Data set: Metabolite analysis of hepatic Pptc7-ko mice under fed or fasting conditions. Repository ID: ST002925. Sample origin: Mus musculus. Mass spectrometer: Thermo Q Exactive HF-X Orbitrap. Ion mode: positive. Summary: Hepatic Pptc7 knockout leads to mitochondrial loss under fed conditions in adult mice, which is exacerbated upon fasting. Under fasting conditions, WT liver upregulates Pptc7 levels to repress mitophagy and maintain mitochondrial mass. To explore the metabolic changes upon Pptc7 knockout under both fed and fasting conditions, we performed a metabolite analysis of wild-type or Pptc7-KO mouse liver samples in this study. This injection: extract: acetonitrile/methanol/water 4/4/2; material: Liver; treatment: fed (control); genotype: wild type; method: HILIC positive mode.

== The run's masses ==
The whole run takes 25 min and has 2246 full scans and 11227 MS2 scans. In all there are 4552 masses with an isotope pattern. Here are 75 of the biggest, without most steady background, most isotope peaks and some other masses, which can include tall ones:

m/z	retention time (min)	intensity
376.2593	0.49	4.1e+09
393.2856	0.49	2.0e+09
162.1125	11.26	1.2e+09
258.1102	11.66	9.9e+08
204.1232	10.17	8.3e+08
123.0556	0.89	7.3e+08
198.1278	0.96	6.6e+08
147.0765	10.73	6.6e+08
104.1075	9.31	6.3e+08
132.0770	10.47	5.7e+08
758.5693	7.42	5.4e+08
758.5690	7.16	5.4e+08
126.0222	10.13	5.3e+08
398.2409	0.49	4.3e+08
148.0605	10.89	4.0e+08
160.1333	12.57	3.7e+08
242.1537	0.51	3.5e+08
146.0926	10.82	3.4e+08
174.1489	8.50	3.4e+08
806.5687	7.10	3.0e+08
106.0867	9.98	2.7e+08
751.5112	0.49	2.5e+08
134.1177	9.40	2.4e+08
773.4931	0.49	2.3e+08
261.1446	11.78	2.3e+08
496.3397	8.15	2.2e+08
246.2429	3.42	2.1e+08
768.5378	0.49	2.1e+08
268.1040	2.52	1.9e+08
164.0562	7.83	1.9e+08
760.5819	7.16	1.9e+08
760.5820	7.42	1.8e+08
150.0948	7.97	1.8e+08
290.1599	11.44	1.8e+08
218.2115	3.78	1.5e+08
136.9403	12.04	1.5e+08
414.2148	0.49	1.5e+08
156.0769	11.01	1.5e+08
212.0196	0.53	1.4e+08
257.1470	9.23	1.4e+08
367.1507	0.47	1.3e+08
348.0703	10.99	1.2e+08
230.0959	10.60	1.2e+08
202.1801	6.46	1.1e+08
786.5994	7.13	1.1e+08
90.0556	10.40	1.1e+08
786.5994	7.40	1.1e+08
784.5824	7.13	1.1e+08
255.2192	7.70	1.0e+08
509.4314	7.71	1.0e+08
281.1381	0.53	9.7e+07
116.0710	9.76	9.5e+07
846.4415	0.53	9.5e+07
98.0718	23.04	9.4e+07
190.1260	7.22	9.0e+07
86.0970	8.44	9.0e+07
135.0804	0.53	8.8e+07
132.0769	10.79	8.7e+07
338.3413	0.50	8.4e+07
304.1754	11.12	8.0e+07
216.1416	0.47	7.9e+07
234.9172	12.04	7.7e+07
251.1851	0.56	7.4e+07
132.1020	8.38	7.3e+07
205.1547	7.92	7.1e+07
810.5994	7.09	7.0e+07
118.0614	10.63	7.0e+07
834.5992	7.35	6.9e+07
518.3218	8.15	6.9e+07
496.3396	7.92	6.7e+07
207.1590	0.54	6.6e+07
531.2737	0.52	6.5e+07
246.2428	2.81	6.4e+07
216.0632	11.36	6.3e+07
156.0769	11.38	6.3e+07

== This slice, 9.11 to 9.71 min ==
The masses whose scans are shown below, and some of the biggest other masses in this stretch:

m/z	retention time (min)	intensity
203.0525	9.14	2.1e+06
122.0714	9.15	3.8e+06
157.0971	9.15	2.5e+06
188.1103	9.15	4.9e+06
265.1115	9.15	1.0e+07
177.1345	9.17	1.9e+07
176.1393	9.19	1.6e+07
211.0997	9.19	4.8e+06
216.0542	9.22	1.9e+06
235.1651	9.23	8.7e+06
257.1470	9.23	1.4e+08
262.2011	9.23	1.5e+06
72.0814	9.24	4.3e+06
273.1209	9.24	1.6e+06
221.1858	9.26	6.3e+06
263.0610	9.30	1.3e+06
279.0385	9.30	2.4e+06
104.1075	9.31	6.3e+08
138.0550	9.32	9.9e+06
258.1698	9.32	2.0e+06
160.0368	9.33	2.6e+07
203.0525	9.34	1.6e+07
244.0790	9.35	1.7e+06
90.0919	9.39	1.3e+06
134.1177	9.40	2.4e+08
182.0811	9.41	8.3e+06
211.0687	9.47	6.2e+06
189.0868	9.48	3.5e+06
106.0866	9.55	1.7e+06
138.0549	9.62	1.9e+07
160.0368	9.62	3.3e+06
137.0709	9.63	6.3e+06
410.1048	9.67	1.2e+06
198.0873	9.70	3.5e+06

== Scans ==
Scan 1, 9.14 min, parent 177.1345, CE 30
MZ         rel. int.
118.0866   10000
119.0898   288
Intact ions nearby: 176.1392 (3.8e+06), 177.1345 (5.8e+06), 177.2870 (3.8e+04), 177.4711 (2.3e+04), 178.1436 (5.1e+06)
The ion is C6H17N4O2+. Estimated probability 0.97.
Fragment ions: m/z 118.0866 C5H12NO2+

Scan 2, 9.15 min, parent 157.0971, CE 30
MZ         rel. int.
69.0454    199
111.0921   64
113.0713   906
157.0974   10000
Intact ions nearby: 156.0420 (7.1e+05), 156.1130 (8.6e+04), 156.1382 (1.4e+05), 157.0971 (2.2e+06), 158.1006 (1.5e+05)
Likely formula C7H12N2O2 ([M+H]+, ion C7H13N2O2+). Estimated probability 0.90.
Fragment ions: m/z 157.0974 C7H13N2O2+ precursor; m/z 113.0713 C5H9N2O+; m/z 111.0921 C6H11N2+; m/z 69.0454 C3H5N2+

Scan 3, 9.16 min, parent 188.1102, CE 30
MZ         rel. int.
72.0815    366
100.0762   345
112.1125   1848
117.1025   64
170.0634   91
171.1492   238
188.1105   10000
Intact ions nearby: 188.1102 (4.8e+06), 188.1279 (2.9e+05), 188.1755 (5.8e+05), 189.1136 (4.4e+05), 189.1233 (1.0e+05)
Tentative composition C9H18NOS+. Estimated probability 0.76.
Fragment ions: m/z 188.1105 C9H18NOS+ precursor; m/z 112.1125 C7H14N+; m/z 100.0762 C5H10NO+; m/z 72.0815 C4H10N+

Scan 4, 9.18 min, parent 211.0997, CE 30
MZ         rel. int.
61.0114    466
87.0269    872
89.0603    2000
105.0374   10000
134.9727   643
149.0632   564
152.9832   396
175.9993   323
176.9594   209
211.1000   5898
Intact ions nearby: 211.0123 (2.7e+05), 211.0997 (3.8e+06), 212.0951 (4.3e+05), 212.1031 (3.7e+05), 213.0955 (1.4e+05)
Likely formula C8H18O4S ([M+H]+, ion C8H19O4S+). Estimated probability 0.96.
Fragment ions: m/z 211.1000 C8H19O4S+ precursor; m/z 149.0632 C6H13O2S+; m/z 105.0374 C4H9OS+; m/z 89.0603 C4H9O2+; m/z 87.0269 C4H7S+; m/z 61.0114 C2H5S+
Ranked candidates for C8H18O4S [M+H]+: 0.39 2-[2-[2-(2-hydroxyethylsulfanyl)ethoxy]ethoxy]ethanol, OCCOCCOCCSCCO; 0.06 [O-]CC[S+](CCO)CCOCCO (in silico); 0.55 not listed

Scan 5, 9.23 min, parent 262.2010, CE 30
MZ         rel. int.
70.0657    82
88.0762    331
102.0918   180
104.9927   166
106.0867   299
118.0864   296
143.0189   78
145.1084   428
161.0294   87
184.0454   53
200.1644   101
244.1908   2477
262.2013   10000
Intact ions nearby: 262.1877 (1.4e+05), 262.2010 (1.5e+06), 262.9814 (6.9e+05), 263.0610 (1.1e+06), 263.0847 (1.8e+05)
Likely formula C13H27NO4 ([M+H]+, ion C13H28NO4+). Estimated probability 0.76. Class: Fatty Acyls.
Fragment ions: m/z 262.2013 C13H28NO4+ precursor; m/z 244.1908 C13H26NO3+; m/z 200.1644 C11H22NO2+; m/z 118.0864 C5H12NO2+; m/z 106.0867 C4H12NO2+; m/z 102.0918 C5H12NO+; m/z 88.0762 C4H10NO+
Ranked candidates for C13H27NO4 [M+H]+: 0.16 O=C(O)CCCCCCCCN(CCO)CCO (in silico); 0.84 not listed

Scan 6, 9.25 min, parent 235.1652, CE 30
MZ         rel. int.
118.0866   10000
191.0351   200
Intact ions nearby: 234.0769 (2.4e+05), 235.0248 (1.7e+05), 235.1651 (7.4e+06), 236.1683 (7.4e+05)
The ion is C10H23N2O4+. Estimated probability 0.99.
Fragment ions: m/z 118.0866 C5H12NO2+

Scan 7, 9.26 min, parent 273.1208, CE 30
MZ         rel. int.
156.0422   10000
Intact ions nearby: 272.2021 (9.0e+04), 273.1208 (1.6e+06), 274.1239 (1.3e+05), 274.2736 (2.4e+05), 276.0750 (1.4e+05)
Comes out with scan 6, and together they fit one molecule, C10H22N2O4, as [M+H]+ there and [M+K]+ here. So this ion is probably C10H22KN2O4+.
Fragment ions: m/z 156.0422 C5H11KNO2+

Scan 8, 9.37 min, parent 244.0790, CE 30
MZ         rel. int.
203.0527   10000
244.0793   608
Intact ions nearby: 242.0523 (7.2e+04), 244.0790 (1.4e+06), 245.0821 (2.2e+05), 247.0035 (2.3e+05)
The ion is C8H15NNaO6+. This ion alone may not settle the call. Estimated probability 0.91.
Fragment ions: m/z 244.0793 C8H15NNaO6+ precursor; m/z 203.0527 C6H12NaO6+

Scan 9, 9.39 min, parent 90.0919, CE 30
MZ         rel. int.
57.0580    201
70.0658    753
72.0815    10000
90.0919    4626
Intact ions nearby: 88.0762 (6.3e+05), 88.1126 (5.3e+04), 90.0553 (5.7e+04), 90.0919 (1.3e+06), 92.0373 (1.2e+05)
Neutral losses: H2O to 72.0815. Small ions: 72.0815 C4H10N+.

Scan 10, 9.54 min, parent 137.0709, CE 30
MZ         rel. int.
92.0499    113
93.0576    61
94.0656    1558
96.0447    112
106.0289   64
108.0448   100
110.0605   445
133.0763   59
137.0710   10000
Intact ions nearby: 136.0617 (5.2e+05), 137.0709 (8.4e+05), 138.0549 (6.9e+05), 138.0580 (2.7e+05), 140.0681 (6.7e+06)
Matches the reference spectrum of 1-Methylnicotinamide. Formula C7H9N2O, ion [M]+, structure C[n+]1cccc(C(=N)O)c1. No standard was run, so an isomer is possible.
Fragment ions: m/z 137.0710 C7H9N2O+ precursor; m/z 110.0605 C6H8NO+; m/z 108.0448 C6H6NO+; m/z 96.0447 C5H6NO+; m/z 94.0656 C6H8N+; m/z 92.0499 C6H6N+

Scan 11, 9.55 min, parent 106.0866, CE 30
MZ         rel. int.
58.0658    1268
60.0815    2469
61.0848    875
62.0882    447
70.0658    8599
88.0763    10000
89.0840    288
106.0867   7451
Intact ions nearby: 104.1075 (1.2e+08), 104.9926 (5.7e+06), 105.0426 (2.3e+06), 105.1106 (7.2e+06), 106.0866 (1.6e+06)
Likely formula C4H11NO2 ([M+H]+, ion C4H12NO2+). Estimated probability 0.95.
Fragment ions: m/z 106.0867 C4H12NO2+ precursor; m/z 88.0763 C4H10NO+; m/z 70.0658 C4H8N+; m/z 60.0815 C3H10N+; m/z 58.0658 C3H8N+
Ranked candidates for C4H11NO2 [M+H]+: 0.38 Diethanolamine, OCCNCCO; 0.62 not listed

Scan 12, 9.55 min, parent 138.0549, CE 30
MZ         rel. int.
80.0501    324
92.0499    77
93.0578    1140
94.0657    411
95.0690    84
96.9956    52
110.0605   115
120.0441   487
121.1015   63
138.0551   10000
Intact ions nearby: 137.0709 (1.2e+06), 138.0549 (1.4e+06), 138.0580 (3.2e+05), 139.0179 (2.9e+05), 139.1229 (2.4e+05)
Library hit: 3-Pyridylacetic acid; C7H7NO2; [M+H]+; O=C(O)Cc1cccnc1. Isomers are not excluded.
Fragment ions: m/z 138.0551 C7H8NO2+ precursor; m/z 120.0441 C7H6NO+; m/z 110.0605 C6H8NO+; m/z 94.0657 C6H8N+; m/z 93.0578 C6H7N+•; m/z 92.0499 C6H6N+

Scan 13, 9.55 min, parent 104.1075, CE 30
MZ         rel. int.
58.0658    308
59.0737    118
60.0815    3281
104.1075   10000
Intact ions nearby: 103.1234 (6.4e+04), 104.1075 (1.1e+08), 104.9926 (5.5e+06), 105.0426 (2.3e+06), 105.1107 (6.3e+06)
Choline, C[N+](C)(C)CCO; C5H14NO, [M]+. No standard was run. Estimated probability 0.93. Class: Organonitrogen compounds.
Fragment ions: m/z 104.1075 C5H14NO+ precursor; m/z 60.0815 C3H10N+ protonated trimethylamine; m/z 58.0658 C3H8N+ dimethyliminium
Ranked candidates for C5H14NO [M]+: 0.93 Choline, C[N+](C)(C)CCO; 0.07 not listed

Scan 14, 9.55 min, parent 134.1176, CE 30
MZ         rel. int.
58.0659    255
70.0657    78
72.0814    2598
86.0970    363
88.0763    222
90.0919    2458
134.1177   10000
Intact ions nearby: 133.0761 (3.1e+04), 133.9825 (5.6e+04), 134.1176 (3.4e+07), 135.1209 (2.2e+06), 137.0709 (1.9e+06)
The ion is C6H16NO2+. Estimated probability 1.00.
Fragment ions: m/z 134.1177 C6H16NO2+ precursor; m/z 90.0919 C4H12NO+; m/z 88.0763 C4H10NO+; m/z 86.0970 C5H12N+; m/z 72.0814 C4H10N+; m/z 58.0659 C3H8N+
Ranked candidates: 0.46 bis(2-hydroxyethyl)-dimethylazanium, C[N+](C)(CCO)CCO as [M]+; 0.03 Ethyl diethanolamine, CCN(CCO)CCO as [M+H]+; 0.51 not listed

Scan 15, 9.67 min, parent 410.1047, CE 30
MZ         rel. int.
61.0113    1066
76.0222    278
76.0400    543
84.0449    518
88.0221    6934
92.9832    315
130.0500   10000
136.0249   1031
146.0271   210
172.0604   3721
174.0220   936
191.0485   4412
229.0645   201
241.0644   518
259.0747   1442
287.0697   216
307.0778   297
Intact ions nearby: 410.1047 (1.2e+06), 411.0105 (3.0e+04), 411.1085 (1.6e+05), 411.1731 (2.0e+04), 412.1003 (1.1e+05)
Likely formula C14H23N3O7S2 ([M+H]+, ion C14H24N3O7S2+). Estimated probability 0.99.
Fragment ions: m/z 259.0747 C10H15N2O4S+; m/z 241.0644 C10H13N2O3S+; m/z 191.0485 C6H11N2O3S+; m/z 174.0220 C6H8NO3S+; m/z 172.0604 C7H10NO4+; m/z 130.0500 C5H8NO3+; m/z 88.0221 C3H6NS+; m/z 84.0449 C4H6NO+; m/z 76.0400 C2H6NO2+; m/z 61.0113 C2H5S+
Ranked candidates for C14H23N3O7S2 [M+H]+: 0.21 CSCSCC(NC(=O)CCC(NC(C)=O)C(=O)O)C(=O)NCC(=O)O (in silico); 0.08 CSCSCC(NC(=O)C(CCC(=O)O)NC(C)=O)C(=O)NCC(=O)O; 0.71 not listed

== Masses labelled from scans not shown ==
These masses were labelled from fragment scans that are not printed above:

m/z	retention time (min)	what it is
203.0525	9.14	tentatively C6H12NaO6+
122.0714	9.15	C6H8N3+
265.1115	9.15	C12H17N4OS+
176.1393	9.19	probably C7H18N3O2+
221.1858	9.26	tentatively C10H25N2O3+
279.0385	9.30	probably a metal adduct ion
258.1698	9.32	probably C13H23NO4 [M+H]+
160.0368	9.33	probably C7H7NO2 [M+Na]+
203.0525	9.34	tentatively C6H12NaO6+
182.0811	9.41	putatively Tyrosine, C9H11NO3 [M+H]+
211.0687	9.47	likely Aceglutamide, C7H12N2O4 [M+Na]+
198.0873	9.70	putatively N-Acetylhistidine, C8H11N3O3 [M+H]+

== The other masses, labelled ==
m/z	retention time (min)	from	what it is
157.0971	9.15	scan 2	probably C7H12N2O2 [M+H]+
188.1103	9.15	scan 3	tentatively C9H18NOS+
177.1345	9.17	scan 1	C6H17N4O2+
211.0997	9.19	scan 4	probably C8H18O4S [M+H]+
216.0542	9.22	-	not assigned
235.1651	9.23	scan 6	C10H23N2O4+, which with 257.1470 and 273.1209 fits [M+H]+ of C10H22N2O4
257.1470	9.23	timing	probably [M+Na]+ of the molecule that gives 235.1651 (C10H22N2O4)
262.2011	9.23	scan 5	probably C13H27NO4 [M+H]+, in a PEG-type series, so probably a contaminant
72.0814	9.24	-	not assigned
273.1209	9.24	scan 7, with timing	probably [M+K]+ of the molecule that gives 235.1651 (C10H22N2O4)
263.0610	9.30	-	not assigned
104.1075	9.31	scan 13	Choline, C5H14NO [M]+
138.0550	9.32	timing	probably [M+H]+ of the molecule that gives 160.0368 (C7H7NO2)
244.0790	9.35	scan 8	probably C8H15NNaO6+
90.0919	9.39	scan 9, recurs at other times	not assigned (perhaps background, or a peak's tail)
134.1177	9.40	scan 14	C6H16NO2+
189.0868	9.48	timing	probably [M+H]+ of the molecule that gives 211.0687 (likely Aceglutamide)
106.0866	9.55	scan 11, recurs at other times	probably C4H11NO2 [M+H]+ (perhaps background, or a peak's tail)
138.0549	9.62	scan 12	putatively 3-Pyridylacetic acid, C7H7NO2 [M+H]+
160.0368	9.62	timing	probably [M+Na]+ of the molecule that gives 138.0549 (putatively 3-Pyridylacetic acid)
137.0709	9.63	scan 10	putatively 1-Methylnicotinamide, C7H9N2O [M]+
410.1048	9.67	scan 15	probably C14H23N3O7S2 [M+H]+

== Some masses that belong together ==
- At 9.23 min, 3 masses probably come from one molecule, C10H22N2O4: 235.1651 [M+H]+, 257.1470 [M+Na]+ and 273.1209 [M+K]+.
- At 9.33 min, 2 masses probably come from one molecule, C7H7NO2: 160.0368 [M+Na]+ and 138.0550 [M+H]+.
- At 9.47 min, 2 masses probably come from one molecule, likely Aceglutamide (C7H12N2O4): 211.0687 [M+Na]+ and 189.0868 [M+H]+.
- At 9.62 min, 2 masses probably come from one molecule, putatively 3-Pyridylacetic acid (C7H7NO2): 138.0549 [M+H]+ and 160.0368 [M+Na]+.